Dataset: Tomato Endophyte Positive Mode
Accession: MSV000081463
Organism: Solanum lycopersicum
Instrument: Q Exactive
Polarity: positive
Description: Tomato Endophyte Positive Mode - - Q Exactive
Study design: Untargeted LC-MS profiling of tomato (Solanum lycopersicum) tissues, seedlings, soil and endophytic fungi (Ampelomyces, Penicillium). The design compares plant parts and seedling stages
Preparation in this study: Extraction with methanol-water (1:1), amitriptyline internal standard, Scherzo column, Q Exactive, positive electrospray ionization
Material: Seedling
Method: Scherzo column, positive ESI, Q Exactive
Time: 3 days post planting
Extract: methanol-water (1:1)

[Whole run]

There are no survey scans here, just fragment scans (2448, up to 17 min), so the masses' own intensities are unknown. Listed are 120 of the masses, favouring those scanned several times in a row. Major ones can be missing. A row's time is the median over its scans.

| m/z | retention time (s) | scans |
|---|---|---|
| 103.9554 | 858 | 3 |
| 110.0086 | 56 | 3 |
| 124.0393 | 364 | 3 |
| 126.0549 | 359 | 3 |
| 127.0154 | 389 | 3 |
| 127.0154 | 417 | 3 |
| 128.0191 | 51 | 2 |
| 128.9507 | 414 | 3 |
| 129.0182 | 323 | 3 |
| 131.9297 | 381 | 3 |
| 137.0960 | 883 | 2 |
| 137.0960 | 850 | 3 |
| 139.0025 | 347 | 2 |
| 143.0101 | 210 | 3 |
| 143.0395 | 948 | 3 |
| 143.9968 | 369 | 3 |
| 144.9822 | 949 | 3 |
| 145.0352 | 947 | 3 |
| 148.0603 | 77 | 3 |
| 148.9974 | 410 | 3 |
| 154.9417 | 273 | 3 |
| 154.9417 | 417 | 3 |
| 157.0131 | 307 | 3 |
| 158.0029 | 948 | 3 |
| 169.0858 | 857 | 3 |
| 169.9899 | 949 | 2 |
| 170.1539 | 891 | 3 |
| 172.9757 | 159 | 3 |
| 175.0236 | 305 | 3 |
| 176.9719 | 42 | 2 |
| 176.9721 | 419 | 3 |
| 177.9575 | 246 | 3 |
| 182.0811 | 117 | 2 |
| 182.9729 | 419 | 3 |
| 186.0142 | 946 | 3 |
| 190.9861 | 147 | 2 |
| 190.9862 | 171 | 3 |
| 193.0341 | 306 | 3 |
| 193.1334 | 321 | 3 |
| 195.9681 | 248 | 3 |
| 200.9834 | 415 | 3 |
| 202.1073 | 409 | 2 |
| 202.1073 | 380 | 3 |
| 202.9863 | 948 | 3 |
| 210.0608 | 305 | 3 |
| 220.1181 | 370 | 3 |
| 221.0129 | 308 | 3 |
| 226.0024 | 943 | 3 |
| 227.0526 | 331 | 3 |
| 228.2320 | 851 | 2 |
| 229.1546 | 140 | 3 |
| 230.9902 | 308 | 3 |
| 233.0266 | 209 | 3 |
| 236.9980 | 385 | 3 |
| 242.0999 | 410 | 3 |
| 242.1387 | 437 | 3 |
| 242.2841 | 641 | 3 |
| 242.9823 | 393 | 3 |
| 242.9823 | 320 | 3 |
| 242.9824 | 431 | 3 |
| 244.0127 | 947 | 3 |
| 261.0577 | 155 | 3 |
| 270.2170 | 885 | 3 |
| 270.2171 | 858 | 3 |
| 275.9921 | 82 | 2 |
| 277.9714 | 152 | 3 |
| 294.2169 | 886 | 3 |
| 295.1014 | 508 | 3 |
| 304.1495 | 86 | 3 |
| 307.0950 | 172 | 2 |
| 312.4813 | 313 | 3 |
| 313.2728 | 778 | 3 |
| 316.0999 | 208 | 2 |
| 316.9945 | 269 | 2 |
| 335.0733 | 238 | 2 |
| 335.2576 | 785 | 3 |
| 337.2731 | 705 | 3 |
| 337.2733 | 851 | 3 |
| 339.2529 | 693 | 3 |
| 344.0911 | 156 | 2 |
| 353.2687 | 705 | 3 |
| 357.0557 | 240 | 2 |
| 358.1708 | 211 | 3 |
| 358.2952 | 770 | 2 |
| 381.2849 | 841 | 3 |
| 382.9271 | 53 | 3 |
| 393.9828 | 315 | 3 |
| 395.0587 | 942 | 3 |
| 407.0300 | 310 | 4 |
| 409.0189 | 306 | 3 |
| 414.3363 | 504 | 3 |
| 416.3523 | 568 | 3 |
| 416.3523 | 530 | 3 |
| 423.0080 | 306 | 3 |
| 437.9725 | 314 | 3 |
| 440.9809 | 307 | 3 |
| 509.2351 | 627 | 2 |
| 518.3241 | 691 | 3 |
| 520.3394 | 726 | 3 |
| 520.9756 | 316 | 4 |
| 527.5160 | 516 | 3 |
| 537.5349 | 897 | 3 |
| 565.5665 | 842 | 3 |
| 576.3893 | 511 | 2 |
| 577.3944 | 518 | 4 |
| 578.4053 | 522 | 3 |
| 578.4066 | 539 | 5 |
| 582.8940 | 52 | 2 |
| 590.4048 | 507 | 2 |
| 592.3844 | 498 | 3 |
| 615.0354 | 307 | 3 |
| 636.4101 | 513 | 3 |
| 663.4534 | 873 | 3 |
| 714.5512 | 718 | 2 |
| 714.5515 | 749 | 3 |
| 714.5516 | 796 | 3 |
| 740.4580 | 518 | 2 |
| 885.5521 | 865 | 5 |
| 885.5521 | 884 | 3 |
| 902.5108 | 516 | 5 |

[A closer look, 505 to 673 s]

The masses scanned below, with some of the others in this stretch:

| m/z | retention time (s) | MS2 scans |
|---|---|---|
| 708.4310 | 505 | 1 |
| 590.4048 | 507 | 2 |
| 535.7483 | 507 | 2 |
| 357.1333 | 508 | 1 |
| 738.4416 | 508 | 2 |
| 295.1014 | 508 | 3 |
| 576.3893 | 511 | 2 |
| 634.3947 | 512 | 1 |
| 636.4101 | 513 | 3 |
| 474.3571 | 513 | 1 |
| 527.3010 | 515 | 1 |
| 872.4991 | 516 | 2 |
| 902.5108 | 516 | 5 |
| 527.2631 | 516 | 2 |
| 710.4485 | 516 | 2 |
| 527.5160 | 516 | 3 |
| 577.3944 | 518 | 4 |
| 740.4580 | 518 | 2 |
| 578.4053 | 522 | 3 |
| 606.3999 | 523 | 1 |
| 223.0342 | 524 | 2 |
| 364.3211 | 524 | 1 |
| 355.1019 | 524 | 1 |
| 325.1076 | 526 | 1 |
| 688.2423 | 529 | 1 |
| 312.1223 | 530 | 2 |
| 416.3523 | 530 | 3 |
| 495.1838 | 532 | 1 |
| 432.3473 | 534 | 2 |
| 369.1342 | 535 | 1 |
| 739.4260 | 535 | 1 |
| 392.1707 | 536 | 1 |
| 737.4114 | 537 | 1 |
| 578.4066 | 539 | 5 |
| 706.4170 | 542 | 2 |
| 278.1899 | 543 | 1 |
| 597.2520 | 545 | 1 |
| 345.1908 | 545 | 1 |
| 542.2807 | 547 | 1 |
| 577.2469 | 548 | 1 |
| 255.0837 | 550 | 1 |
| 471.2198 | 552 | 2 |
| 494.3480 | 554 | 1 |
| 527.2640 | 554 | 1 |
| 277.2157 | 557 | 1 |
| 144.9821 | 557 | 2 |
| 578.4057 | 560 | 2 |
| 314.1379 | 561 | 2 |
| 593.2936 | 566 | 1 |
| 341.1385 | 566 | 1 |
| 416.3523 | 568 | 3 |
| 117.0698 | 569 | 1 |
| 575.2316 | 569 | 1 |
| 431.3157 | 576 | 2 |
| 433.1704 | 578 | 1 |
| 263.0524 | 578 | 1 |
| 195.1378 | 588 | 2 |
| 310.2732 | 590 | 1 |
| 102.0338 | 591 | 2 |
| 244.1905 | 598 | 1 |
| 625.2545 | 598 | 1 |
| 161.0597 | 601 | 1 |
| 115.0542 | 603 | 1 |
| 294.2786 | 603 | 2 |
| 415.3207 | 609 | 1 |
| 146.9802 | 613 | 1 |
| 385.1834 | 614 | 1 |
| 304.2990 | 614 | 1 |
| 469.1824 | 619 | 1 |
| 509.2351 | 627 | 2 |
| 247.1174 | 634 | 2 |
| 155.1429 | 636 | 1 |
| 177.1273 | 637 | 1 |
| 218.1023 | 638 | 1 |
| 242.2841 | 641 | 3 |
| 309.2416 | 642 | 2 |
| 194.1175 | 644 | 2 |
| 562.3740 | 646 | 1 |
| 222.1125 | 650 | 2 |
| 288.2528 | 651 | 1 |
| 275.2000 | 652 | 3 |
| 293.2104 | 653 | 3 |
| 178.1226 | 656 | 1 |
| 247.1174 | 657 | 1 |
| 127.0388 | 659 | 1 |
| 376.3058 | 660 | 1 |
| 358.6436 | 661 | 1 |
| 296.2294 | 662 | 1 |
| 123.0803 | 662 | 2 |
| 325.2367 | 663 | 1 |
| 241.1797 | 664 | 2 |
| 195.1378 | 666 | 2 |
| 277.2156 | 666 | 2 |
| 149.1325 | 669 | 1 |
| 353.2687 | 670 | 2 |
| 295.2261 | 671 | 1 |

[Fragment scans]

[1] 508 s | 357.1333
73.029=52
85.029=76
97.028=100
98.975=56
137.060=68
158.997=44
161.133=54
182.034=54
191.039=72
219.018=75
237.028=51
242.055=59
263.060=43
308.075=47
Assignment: Ion formula C20H21O6+; adduct and structure open. This scan alone may not settle the call. Much of the strong signal is not assigned to this ion.

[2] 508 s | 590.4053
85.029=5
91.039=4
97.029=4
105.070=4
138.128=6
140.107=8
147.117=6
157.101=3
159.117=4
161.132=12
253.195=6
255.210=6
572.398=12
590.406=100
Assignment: C34H56NO7+; most likely C34H55NO7 as [M+H]+. No structure assigned. Confidence 0.98.
Peak formulas, by exact mass: 590.406 C34H56NO7+ precursor | 255.210 C19H27+ | 253.195 C19H25+ | 161.132 C12H17+ | 159.117 C12H15+ | 157.101 C12H13+ | 147.117 C11H15+ | 140.107 C8H14NO+ | 138.128 C9H16N+ | 105.070 C8H9+ | 97.029 C5H5O2+ | 91.039 C3H7O3+ | 85.029 C4H5O2+

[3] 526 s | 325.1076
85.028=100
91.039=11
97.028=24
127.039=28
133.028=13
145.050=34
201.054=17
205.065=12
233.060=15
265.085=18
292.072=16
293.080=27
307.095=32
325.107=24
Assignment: Ion formula C19H17O5+; adduct and structure open. Confidence 0.99.
Peak formulas, by exact mass: 325.107 C19H17O5+ precursor | 307.095 C19H15O4+ | 293.080 C18H13O4+ | 292.072 C18H12O4+• | 265.085 C17H13O3+ | 233.060 C16H9O2+ | 205.065 C15H9O+ | 201.054 C12H9O3+ | 145.050 C6H9O4+ | 133.028 C8H5O2+ | 127.039 C6H7O3+ | 97.028 C5H5O2+ | 91.039 C3H7O3+ | 85.028 C4H5O2+

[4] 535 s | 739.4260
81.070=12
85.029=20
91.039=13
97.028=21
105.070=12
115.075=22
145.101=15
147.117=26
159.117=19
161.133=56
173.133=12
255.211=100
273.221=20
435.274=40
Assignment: Ion formula C39H63O13+; adduct and structure open. Confidence 0.92. Class: Steroids and steroid derivatives.
Peak formulas, by exact mass: 435.274 C25H39O6+ | 273.221 C19H29O+ | 255.211 C19H27+ | 173.133 C13H17+ | 161.133 C12H17+ | 159.117 C12H15+ | 147.117 C11H15+ | 145.101 C11H13+ | 115.075 C6H11O2+ | 105.070 C8H9+ | 97.028 C5H5O2+ | 91.039 C3H7O3+ | 85.029 C4H5O2+ | 81.070 C6H9+

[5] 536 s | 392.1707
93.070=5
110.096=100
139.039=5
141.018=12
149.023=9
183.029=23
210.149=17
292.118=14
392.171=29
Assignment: Level 4: C20H26NO7+.
Peak formulas, by exact mass: 392.171 C20H26NO7+ precursor | 292.118 C15H18NO5+ | 210.149 C12H20NO2+ | 183.029 C8H7O5+ | 149.023 C8H5O3+ | 141.018 C6H5O4+ | 139.039 C7H7O3+ | 93.070 C7H9+

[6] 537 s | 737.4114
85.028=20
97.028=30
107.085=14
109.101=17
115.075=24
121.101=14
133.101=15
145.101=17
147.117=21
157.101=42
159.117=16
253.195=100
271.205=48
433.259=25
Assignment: Ion formula C39H61O13+; adduct and structure open. Confidence 0.97. Class: Steroids and steroid derivatives.
Peak formulas, by exact mass: 433.259 C25H37O6+ | 271.205 C19H27O+ | 253.195 C19H25+ | 159.117 C12H15+ | 157.101 C12H13+ | 147.117 C11H15+ | 145.101 C11H13+ | 133.101 C10H13+ | 121.101 C9H13+ | 115.075 C6H11O2+ | 109.101 C8H13+ | 107.085 C8H11+ | 97.028 C5H5O2+ | 85.028 C4H5O2+

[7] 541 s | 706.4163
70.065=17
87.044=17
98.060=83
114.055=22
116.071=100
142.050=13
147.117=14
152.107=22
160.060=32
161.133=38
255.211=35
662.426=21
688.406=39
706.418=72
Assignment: Neutral losses: H2O to 688.406, CO2 to 662.426. Ranked ion formulas (unconfirmed): C38H60NO11+ 0.84. The first would be C38H59NO11 as [M+H]+. If C38H60NO11+: fragment formulas: 688.406 C38H58NO10+, 662.426 C37H60NO9+, 255.211 C19H27+, 161.133 C12H17+, 160.060 C6H10NO4+, 152.107 C9H14NO+, 147.117 C11H15+, 142.050 C6H8NO3+, 116.071 C5H10NO2+, 114.055 C5H8NO2+, 98.060 C5H8NO+, 87.044 C4H7O2+, 70.065 C4H8N+. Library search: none.

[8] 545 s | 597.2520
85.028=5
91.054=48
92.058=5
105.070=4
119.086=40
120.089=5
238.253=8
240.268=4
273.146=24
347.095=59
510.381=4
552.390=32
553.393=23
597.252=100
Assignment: Tentative composition C27H42NaO13+. Confidence 0.53.
Peak formulas, by exact mass: 597.252 C27H42NaO13+ precursor | 347.095 C12H20NaO10+ | 273.146 C15H22NaO3+ | 119.086 C9H11+ | 105.070 C8H9+ | 91.054 C7H7+ | 85.028 C4H5O2+

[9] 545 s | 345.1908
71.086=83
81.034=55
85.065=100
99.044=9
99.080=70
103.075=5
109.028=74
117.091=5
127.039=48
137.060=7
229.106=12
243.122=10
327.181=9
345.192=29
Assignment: Ion formula C17H29O7+; adduct and structure open. Confidence 0.96.
Peak formulas, by exact mass: 345.192 C17H29O7+ precursor | 327.181 C17H27O6+ | 243.122 C12H19O5+ | 229.106 C11H17O5+ | 137.060 C8H9O2+ | 127.039 C6H7O3+ | 117.091 C6H13O2+ | 109.028 C6H5O2+ | 103.075 C5H11O2+ | 99.080 C6H11O+ | 99.044 C5H7O2+ | 85.065 C5H9O+ | 81.034 C5H5O+ | 71.086 C5H11+

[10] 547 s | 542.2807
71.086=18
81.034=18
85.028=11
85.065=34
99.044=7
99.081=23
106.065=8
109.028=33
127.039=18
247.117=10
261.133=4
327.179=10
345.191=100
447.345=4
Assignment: C23H44NO13+; most likely C23H40O13 as [M+NH4]+. No structure assigned. Confidence 0.99.
Peak formulas, by exact mass: 345.191 C17H29O7+ | 261.133 C12H21O6+ | 247.117 C11H19O6+ | 127.039 C6H7O3+ | 109.028 C6H5O2+ | 99.081 C6H11O+ | 99.044 C5H7O2+ | 85.065 C5H9O+ | 85.028 C4H5O2+ | 81.034 C5H5O+ | 71.086 C5H11+

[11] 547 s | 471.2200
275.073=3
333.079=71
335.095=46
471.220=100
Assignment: C21H36NaO10+; most likely C21H36O10 as [M+Na]+. No structure assigned. Confidence 0.99.
Peak formulas, by exact mass: 471.220 C21H36NaO10+ precursor | 335.095 C11H20NaO10+ | 333.079 C11H18NaO10+ | 275.073 C9H16NaO8+
Ranked candidates for C21H36O10 [M+Na]+: CC(C)=CCCC(C)=CCOC1OC(COC2OC(CO)C(O)C2O)C(O)C(O)C1O 9% | Linalyl beta-vicianoside, C=CC(C)(CCC=C(C)C)OC1OC(COC2OCC(O)C(O)C2O)C(O)C(O)C1O 6% | C=CC(C)(CCC=C(C)C)OC1OC(COC2OC(CO)C(O)C2O)C(O)C(O)C1O 5% | C=CC(C)(CCC=C(C)C)OC1OC(COC2OCC(O)(CO)C2O)C(O)C(O)C1O 4% | something else 76%

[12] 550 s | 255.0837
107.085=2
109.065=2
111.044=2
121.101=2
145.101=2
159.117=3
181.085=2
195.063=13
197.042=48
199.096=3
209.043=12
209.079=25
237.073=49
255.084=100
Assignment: C10H16NaO6+; most likely C10H16O6 as [M+Na]+. No structure assigned. Confidence 0.97.
Peak formulas, by exact mass: 255.084 C10H16NaO6+ precursor | 237.073 C10H14NaO5+ | 209.079 C9H14NaO4+ | 209.043 C8H10NaO5+ | 197.042 C7H10NaO5+ | 195.063 C8H12NaO4+ | 181.085 C10H13O3+ | 111.044 C6H7O2+ | 109.065 C7H9O+ | 107.085 C8H11+

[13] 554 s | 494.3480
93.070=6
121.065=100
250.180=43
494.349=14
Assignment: Level 4: C28H47NO6 | [M+H]+.
Peak formulas, by exact mass: 494.349 C28H48NO6+ precursor | 250.180 C15H24NO2+ | 121.065 C8H9O+ | 93.070 C7H9+

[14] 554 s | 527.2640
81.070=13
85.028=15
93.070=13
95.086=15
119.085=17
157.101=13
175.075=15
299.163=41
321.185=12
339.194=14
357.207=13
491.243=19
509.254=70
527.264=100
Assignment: Ion formula C30H39O8+; adduct and structure open. Confidence 1.00.
Peak formulas, by exact mass: 527.264 C30H39O8+ precursor | 509.254 C30H37O7+ | 491.243 C30H35O6+ | 357.207 C22H29O4+ | 339.194 C22H27O3+ | 321.185 C22H25O2+ | 299.163 C19H23O3+ | 175.075 C11H11O2+ | 157.101 C12H13+ | 119.085 C9H11+ | 95.086 C7H11+ | 93.070 C7H9+ | 85.028 C4H5O2+ | 81.070 C6H9+

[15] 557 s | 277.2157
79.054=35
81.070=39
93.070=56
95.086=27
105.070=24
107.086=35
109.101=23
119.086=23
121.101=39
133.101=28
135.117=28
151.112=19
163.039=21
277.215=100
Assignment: [M+H]+ of C18H28O2. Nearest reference: FA 18:4; the fit is partial.
Peak formulas, by exact mass: 277.215 C18H29O2+ precursor | 151.112 C10H15O+ | 135.117 C10H15+ | 133.101 C10H13+ | 121.101 C9H13+ | 119.086 C9H11+ | 109.101 C8H13+ | 107.086 C8H11+ | 105.070 C8H9+ | 95.086 C7H11+ | 93.070 C7H9+ | 81.070 C6H9+ | 79.054 C6H7+

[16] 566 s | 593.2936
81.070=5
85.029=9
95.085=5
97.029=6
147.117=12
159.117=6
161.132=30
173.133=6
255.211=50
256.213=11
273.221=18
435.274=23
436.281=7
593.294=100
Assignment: Small ions: 173.133 C13H17+, 161.132 C12H17+, 159.117 C12H15+, 147.117 C11H15+, 97.029 C5H5O2+, 95.085 C7H11+, 85.029 C4H5O2+, 81.070 C6H9+. Formula: undetermined. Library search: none.

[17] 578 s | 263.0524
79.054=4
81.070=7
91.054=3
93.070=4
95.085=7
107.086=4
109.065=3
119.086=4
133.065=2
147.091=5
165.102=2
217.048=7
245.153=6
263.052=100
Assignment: Tentative composition C11H12NaO6+. Confidence 0.88.
Peak formulas, by exact mass: 263.052 C11H12NaO6+ precursor | 217.048 C10H10NaO4+ | 133.065 C9H9O+ | 109.065 C7H9O+ | 107.086 C8H11+ | 95.085 C7H11+ | 93.070 C7H9+ | 91.054 C7H7+ | 81.070 C6H9+ | 79.054 C6H7+

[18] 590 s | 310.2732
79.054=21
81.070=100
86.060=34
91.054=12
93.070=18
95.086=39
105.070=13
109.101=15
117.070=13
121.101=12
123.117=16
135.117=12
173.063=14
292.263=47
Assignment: Ion formula C19H36NO2+; adduct and structure open. Confidence 1.00.
Peak formulas, by exact mass: 292.263 C19H34NO+ | 135.117 C10H15+ | 123.117 C9H15+ | 121.101 C9H13+ | 117.070 C9H9+ | 109.101 C8H13+ | 105.070 C8H9+ | 95.086 C7H11+ | 93.070 C7H9+ | 91.054 C7H7+ | 86.060 C4H8NO+ | 81.070 C6H9+ | 79.054 C6H7+

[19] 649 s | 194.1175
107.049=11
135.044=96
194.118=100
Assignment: Ion formula C11H16NO2+; adduct and structure open. Confidence 0.99.
Peak formulas, by exact mass: 194.118 C11H16NO2+ precursor | 135.044 C8H7O2+ | 107.049 C7H7O+

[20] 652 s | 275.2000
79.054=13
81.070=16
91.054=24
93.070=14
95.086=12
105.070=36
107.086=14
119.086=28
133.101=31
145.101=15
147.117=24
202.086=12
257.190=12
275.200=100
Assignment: Ion formula C18H27O2+; adduct and structure open. May be an in-source fragment. Confidence 1.00.
Peak formulas, by exact mass: 275.200 C18H27O2+ precursor | 257.190 C18H25O+ | 147.117 C11H15+ | 145.101 C11H13+ | 133.101 C10H13+ | 119.086 C9H11+ | 107.086 C8H11+ | 105.070 C8H9+ | 95.086 C7H11+ | 93.070 C7H9+ | 91.054 C7H7+ | 81.070 C6H9+ | 79.054 C6H7+

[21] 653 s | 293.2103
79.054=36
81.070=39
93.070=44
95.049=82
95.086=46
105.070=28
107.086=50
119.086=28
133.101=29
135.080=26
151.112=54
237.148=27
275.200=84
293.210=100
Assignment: Ion formula C18H29O3+; adduct and structure open. Confidence 1.00.
Peak formulas, by exact mass: 293.210 C18H29O3+ precursor | 275.200 C18H27O2+ | 237.148 C14H21O3+ | 151.112 C10H15O+ | 135.080 C9H11O+ | 133.101 C10H13+ | 119.086 C9H11+ | 107.086 C8H11+ | 105.070 C8H9+ | 95.086 C7H11+ | 95.049 C6H7O+ | 93.070 C7H9+ | 81.070 C6H9+ | 79.054 C6H7+

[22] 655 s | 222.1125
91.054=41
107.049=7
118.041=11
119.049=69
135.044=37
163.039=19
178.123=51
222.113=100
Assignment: Ion formula C12H16NO3+; adduct and structure open. Confidence 1.00.
Peak formulas, by exact mass: 222.113 C12H16NO3+ precursor | 178.123 C11H16NO+ | 163.039 C9H7O3+ | 135.044 C8H7O2+ | 119.049 C8H7O+ | 118.041 C8H6O+• | 107.049 C7H7O+ | 91.054 C7H7+

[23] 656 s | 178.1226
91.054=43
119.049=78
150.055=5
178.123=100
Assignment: Ion formula C11H16NO+; adduct and structure open. Confidence 1.00.
Peak formulas, by exact mass: 178.123 C11H16NO+ precursor | 119.049 C8H7O+ | 91.054 C7H7+
Ranked candidates for C11H16NO [M]+: [(E)-2-(4-hydroxyphenyl)ethenyl]-trimethylazanium, C[N+](C)(C)C=Cc1ccc(O)cc1 12% | trimethyl(phenacyl)azanium, C[N+](C)(C)CC(=O)c1ccccc1 10% | trimethyl-(4-methylbenzoyl)azanium, Cc1ccc(C(=O)[N+](C)(C)C)cc1 6% | (2-formylphenyl)methyl-trimethylazanium, C[N+](C)(C)Cc1ccccc1C=O 5% | something else 67%

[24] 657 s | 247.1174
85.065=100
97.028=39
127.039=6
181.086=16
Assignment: Ion formula C11H19O6+; adduct and structure open. Confidence 0.99.
Peak formulas, by exact mass: 181.086 C10H13O3+ | 127.039 C6H7O3+ | 97.028 C5H5O2+ | 85.065 C5H9O+

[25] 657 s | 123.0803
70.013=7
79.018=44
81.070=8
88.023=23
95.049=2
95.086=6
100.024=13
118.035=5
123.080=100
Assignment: C8H11O+; most likely C8H10O as [M+H]+. No structure assigned. Confidence 0.99.
Peak formulas, by exact mass: 123.080 C8H11O+ precursor | 95.086 C7H11+ | 95.049 C6H7O+ | 81.070 C6H9+ | 79.018 C5H3O+
Ranked candidates for C8H10O [M+H]+: 4-Ethylphenol, CCc1ccc(O)cc1 13% | 1-Phenylethanol, CC(O)c1ccccc1 5% | 2-Methylbenzyl alcohol, Cc1ccccc1CO 4% | 2,6-Xylenol, Cc1cccc(C)c1O 3% | something else 75%

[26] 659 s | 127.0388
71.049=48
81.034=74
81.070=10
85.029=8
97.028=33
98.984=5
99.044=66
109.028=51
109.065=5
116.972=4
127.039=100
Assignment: Ion formula C6H7O3+; adduct and structure open. Confidence 1.00.
Peak formulas, by exact mass: 127.039 C6H7O3+ precursor | 109.028 C6H5O2+ | 99.044 C5H7O2+ | 97.028 C5H5O2+ | 85.029 C4H5O2+ | 81.034 C5H5O+ | 71.049 C4H7O+

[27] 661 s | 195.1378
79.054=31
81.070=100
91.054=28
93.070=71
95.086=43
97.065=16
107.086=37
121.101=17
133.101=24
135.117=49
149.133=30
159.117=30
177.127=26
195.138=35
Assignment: Ion formula C12H19O2+; adduct and structure open. May be an in-source fragment. Confidence 1.00.
Peak formulas, by exact mass: 195.138 C12H19O2+ precursor | 177.127 C12H17O+ | 159.117 C12H15+ | 149.133 C11H17+ | 135.117 C10H15+ | 133.101 C10H13+ | 121.101 C9H13+ | 107.086 C8H11+ | 97.065 C6H9O+ | 95.086 C7H11+ | 93.070 C7H9+ | 91.054 C7H7+ | 81.070 C6H9+ | 79.054 C6H7+

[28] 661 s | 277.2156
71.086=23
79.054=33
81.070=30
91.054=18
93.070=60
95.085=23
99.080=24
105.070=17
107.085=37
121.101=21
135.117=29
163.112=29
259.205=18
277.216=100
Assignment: Ion formula C18H29O2+; adduct and structure open. Confidence 1.00.
Peak formulas, by exact mass: 277.216 C18H29O2+ precursor | 259.205 C18H27O+ | 163.112 C11H15O+ | 135.117 C10H15+ | 121.101 C9H13+ | 107.085 C8H11+ | 105.070 C8H9+ | 99.080 C6H11O+ | 95.085 C7H11+ | 93.070 C7H9+ | 91.054 C7H7+ | 81.070 C6H9+ | 79.054 C6H7+ | 71.086 C5H11+

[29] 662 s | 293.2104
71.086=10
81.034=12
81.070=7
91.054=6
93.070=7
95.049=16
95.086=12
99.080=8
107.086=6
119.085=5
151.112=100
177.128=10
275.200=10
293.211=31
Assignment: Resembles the [M+H]+ spectrum of FA 18:3;O (m/z 295.2268); the precursor differs by -H2. Ion C18H29O3+, neutral C18H28O3. The link is tentative.
Peak formulas, by exact mass: 293.211 C18H29O3+ precursor | 275.200 C18H27O2+ | 177.128 C12H17O+ | 151.112 C10H15O+ | 119.085 C9H11+ | 107.086 C8H11+ | 99.080 C6H11O+ | 95.086 C7H11+ | 95.049 C6H7O+ | 93.070 C7H9+ | 91.054 C7H7+ | 81.070 C6H9+ | 81.034 C5H5O+ | 71.086 C5H11+

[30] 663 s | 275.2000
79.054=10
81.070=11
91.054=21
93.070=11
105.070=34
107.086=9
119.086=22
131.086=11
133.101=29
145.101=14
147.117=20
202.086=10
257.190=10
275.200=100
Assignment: Ion formula C18H27O2+; adduct and structure open. Confidence 1.00.
Peak formulas, by exact mass: 275.200 C18H27O2+ precursor | 257.190 C18H25O+ | 147.117 C11H15+ | 145.101 C11H13+ | 133.101 C10H13+ | 131.086 C10H11+ | 119.086 C9H11+ | 107.086 C8H11+ | 105.070 C8H9+ | 93.070 C7H9+ | 91.054 C7H7+ | 81.070 C6H9+ | 79.054 C6H7+

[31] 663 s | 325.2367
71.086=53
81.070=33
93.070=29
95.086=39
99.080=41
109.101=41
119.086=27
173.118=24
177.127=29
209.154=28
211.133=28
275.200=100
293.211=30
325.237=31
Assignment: Ion formula C19H33O4+; adduct and structure open. Confidence 0.97.
Peak formulas, by exact mass: 325.237 C19H33O4+ precursor | 293.211 C18H29O3+ | 275.200 C18H27O2+ | 211.133 C12H19O3+ | 209.154 C13H21O2+ | 177.127 C12H17O+ | 173.118 C9H17O3+ | 119.086 C9H11+ | 109.101 C8H13+ | 99.080 C6H11O+ | 95.086 C7H11+ | 93.070 C7H9+ | 81.070 C6H9+ | 71.086 C5H11+

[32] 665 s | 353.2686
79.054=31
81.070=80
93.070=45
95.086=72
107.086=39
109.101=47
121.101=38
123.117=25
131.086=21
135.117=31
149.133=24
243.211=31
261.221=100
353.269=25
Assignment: Ion formula C21H37O4+; adduct and structure open. Confidence 1.00. Class: Fatty Acyls.
Peak formulas, by exact mass: 353.269 C21H37O4+ precursor | 261.221 C18H29O+ | 243.211 C18H27+ | 149.133 C11H17+ | 135.117 C10H15+ | 131.086 C10H11+ | 123.117 C9H15+ | 121.101 C9H13+ | 109.101 C8H13+ | 107.086 C8H11+ | 95.086 C7H11+ | 93.070 C7H9+ | 81.070 C6H9+ | 79.054 C6H7+

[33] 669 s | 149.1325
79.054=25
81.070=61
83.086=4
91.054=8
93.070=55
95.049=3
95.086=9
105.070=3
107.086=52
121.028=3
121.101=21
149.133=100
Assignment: Ion formula C11H17+; adduct and structure open. Confidence 1.00.
Peak formulas, by exact mass: 149.133 C11H17+ precursor | 121.101 C9H13+ | 107.086 C8H11+ | 105.070 C8H9+ | 95.086 C7H11+ | 93.070 C7H9+ | 91.054 C7H7+ | 83.086 C6H11+ | 81.070 C6H9+ | 79.054 C6H7+

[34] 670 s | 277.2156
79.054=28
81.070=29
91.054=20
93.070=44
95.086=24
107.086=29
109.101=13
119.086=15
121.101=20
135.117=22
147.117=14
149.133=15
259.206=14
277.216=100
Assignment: Ion formula C18H29O2+; adduct and structure open. Confidence 1.00.
Peak formulas, by exact mass: 277.216 C18H29O2+ precursor | 259.206 C18H27O+ | 149.133 C11H17+ | 147.117 C11H15+ | 135.117 C10H15+ | 121.101 C9H13+ | 119.086 C9H11+ | 109.101 C8H13+ | 107.086 C8H11+ | 95.086 C7H11+ | 93.070 C7H9+ | 91.054 C7H7+ | 81.070 C6H9+ | 79.054 C6H7+

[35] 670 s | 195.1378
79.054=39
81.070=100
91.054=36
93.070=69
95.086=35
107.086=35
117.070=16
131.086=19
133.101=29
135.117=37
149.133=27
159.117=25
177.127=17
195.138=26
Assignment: Ion formula C12H19O2+; adduct and structure open. May be an in-source fragment. Confidence 1.00.
Peak formulas, by exact mass: 195.138 C12H19O2+ precursor | 177.127 C12H17O+ | 159.117 C12H15+ | 149.133 C11H17+ | 135.117 C10H15+ | 133.101 C10H13+ | 131.086 C10H11+ | 117.070 C9H9+ | 107.086 C8H11+ | 95.086 C7H11+ | 93.070 C7H9+ | 91.054 C7H7+ | 81.070 C6H9+ | 79.054 C6H7+

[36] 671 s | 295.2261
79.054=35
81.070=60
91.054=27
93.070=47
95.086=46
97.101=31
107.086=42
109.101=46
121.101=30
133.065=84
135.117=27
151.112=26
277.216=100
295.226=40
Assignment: C18H31O3+; most likely C18H30O3 as [M+H]+. No structure assigned. Confidence 0.90.
Peak formulas, by exact mass: 295.226 C18H31O3+ precursor | 277.216 C18H29O2+ | 151.112 C10H15O+ | 135.117 C10H15+ | 133.065 C9H9O+ | 121.101 C9H13+ | 109.101 C8H13+ | 107.086 C8H11+ | 97.101 C7H13+ | 95.086 C7H11+ | 93.070 C7H9+ | 91.054 C7H7+ | 81.070 C6H9+ | 79.054 C6H7+

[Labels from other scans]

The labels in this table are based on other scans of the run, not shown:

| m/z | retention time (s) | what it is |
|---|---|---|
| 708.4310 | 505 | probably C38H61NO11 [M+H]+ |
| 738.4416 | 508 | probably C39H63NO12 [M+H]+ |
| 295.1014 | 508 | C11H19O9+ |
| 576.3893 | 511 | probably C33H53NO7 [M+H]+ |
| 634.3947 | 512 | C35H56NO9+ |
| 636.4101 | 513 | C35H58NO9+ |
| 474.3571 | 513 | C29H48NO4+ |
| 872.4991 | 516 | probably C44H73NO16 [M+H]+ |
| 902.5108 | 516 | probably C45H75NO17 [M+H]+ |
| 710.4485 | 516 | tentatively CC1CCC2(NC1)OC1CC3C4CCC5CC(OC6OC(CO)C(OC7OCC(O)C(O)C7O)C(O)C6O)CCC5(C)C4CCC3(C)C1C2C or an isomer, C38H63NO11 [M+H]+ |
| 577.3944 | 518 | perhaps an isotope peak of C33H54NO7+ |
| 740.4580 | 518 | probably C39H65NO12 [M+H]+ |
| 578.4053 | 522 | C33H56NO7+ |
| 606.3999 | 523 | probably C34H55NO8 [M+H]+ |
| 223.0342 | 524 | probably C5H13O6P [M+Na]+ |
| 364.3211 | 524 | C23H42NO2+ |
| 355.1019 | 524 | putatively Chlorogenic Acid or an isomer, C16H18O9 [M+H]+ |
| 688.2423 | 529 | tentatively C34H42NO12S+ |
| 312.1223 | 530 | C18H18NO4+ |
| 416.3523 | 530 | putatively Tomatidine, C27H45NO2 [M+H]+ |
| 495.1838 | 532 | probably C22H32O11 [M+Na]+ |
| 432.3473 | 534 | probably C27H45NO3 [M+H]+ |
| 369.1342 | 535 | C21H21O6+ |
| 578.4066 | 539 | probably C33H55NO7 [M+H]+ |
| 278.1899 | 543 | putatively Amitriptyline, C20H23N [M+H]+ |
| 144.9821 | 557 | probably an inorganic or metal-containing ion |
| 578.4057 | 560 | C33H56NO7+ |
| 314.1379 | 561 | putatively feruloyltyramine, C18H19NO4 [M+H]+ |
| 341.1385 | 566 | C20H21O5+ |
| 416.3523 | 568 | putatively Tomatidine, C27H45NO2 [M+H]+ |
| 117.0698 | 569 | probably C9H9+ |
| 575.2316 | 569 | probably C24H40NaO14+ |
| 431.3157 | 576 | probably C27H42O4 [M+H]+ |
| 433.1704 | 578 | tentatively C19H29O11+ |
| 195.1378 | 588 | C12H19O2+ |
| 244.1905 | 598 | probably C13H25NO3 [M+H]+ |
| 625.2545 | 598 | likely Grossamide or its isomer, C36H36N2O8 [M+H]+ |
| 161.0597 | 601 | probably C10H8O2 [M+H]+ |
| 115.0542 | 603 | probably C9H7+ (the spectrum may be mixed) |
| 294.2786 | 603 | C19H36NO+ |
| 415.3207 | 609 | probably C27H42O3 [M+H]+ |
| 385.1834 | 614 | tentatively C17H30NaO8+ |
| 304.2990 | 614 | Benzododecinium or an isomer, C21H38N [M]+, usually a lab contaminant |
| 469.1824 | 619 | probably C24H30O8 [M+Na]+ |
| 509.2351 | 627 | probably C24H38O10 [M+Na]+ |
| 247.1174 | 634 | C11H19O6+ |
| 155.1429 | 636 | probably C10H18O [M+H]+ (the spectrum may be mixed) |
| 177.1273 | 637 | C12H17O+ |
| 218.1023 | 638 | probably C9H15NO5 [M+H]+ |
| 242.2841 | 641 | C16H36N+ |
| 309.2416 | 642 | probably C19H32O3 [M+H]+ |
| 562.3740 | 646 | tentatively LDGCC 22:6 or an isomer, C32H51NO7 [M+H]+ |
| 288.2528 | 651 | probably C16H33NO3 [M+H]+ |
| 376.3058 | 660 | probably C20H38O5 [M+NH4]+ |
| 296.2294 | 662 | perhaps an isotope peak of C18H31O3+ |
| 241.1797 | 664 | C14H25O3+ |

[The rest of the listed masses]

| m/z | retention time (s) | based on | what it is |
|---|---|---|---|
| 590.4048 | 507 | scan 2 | probably C34H55NO7 [M+H]+ |
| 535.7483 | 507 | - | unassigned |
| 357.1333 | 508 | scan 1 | probably C20H21O6+ (the spectrum may be mixed) |
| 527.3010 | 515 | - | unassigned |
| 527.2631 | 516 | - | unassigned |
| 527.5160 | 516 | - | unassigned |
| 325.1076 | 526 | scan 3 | C19H17O5+ |
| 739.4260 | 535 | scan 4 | C39H63O13+ |
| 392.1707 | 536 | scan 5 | C20H26NO7+ |
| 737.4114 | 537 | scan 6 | C39H61O13+ |
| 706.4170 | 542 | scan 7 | unassigned |
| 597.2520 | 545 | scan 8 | tentatively C27H42NaO13+ |
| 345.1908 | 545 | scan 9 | C17H29O7+ |
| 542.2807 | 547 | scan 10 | probably C23H40O13 [M+NH4]+ |
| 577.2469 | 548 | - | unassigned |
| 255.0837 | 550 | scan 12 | probably C10H16O6 [M+Na]+ |
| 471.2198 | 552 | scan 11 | probably C21H36O10 [M+Na]+ |
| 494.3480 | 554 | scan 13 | probably C28H47NO6 [M+H]+ |
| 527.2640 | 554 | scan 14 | C30H39O8+ |
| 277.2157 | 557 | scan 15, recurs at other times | tentatively FA 18:4 or an isomer, C18H28O2 [M+H]+ (perhaps background, or a peak's tail) |
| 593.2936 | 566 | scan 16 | unassigned |
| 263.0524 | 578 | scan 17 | tentatively C11H12NaO6+ |
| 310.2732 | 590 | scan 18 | C19H36NO2+ |
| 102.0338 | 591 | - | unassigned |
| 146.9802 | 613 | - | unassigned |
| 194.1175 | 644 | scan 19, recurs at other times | C11H16NO2+ (perhaps background, or a peak's tail) |
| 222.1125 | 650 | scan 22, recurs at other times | C12H16NO3+ (perhaps background, or a peak's tail) |
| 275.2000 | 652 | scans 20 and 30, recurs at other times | C18H27O2+ (perhaps background, or a peak's tail) |
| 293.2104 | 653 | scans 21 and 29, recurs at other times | probably C18H28O3 [M+H]+ (perhaps background, or a peak's tail) |
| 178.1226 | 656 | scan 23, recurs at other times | C11H16NO+ (perhaps background, or a peak's tail) |
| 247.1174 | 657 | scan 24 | C11H19O6+ |
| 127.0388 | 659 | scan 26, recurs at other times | C6H7O3+ (perhaps background, or a peak's tail) |
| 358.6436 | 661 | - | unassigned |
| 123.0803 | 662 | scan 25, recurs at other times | probably C8H10O [M+H]+ (perhaps background, or a peak's tail) |
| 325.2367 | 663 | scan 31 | C19H33O4+ |
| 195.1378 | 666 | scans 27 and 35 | C12H19O2+ |
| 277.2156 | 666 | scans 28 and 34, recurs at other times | C18H29O2+ (perhaps background, or a peak's tail) |
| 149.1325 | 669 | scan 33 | C11H17+ |
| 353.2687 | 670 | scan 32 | C21H37O4+ |
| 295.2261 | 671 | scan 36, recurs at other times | probably C18H30O3 [M+H]+ (perhaps background, or a peak's tail) |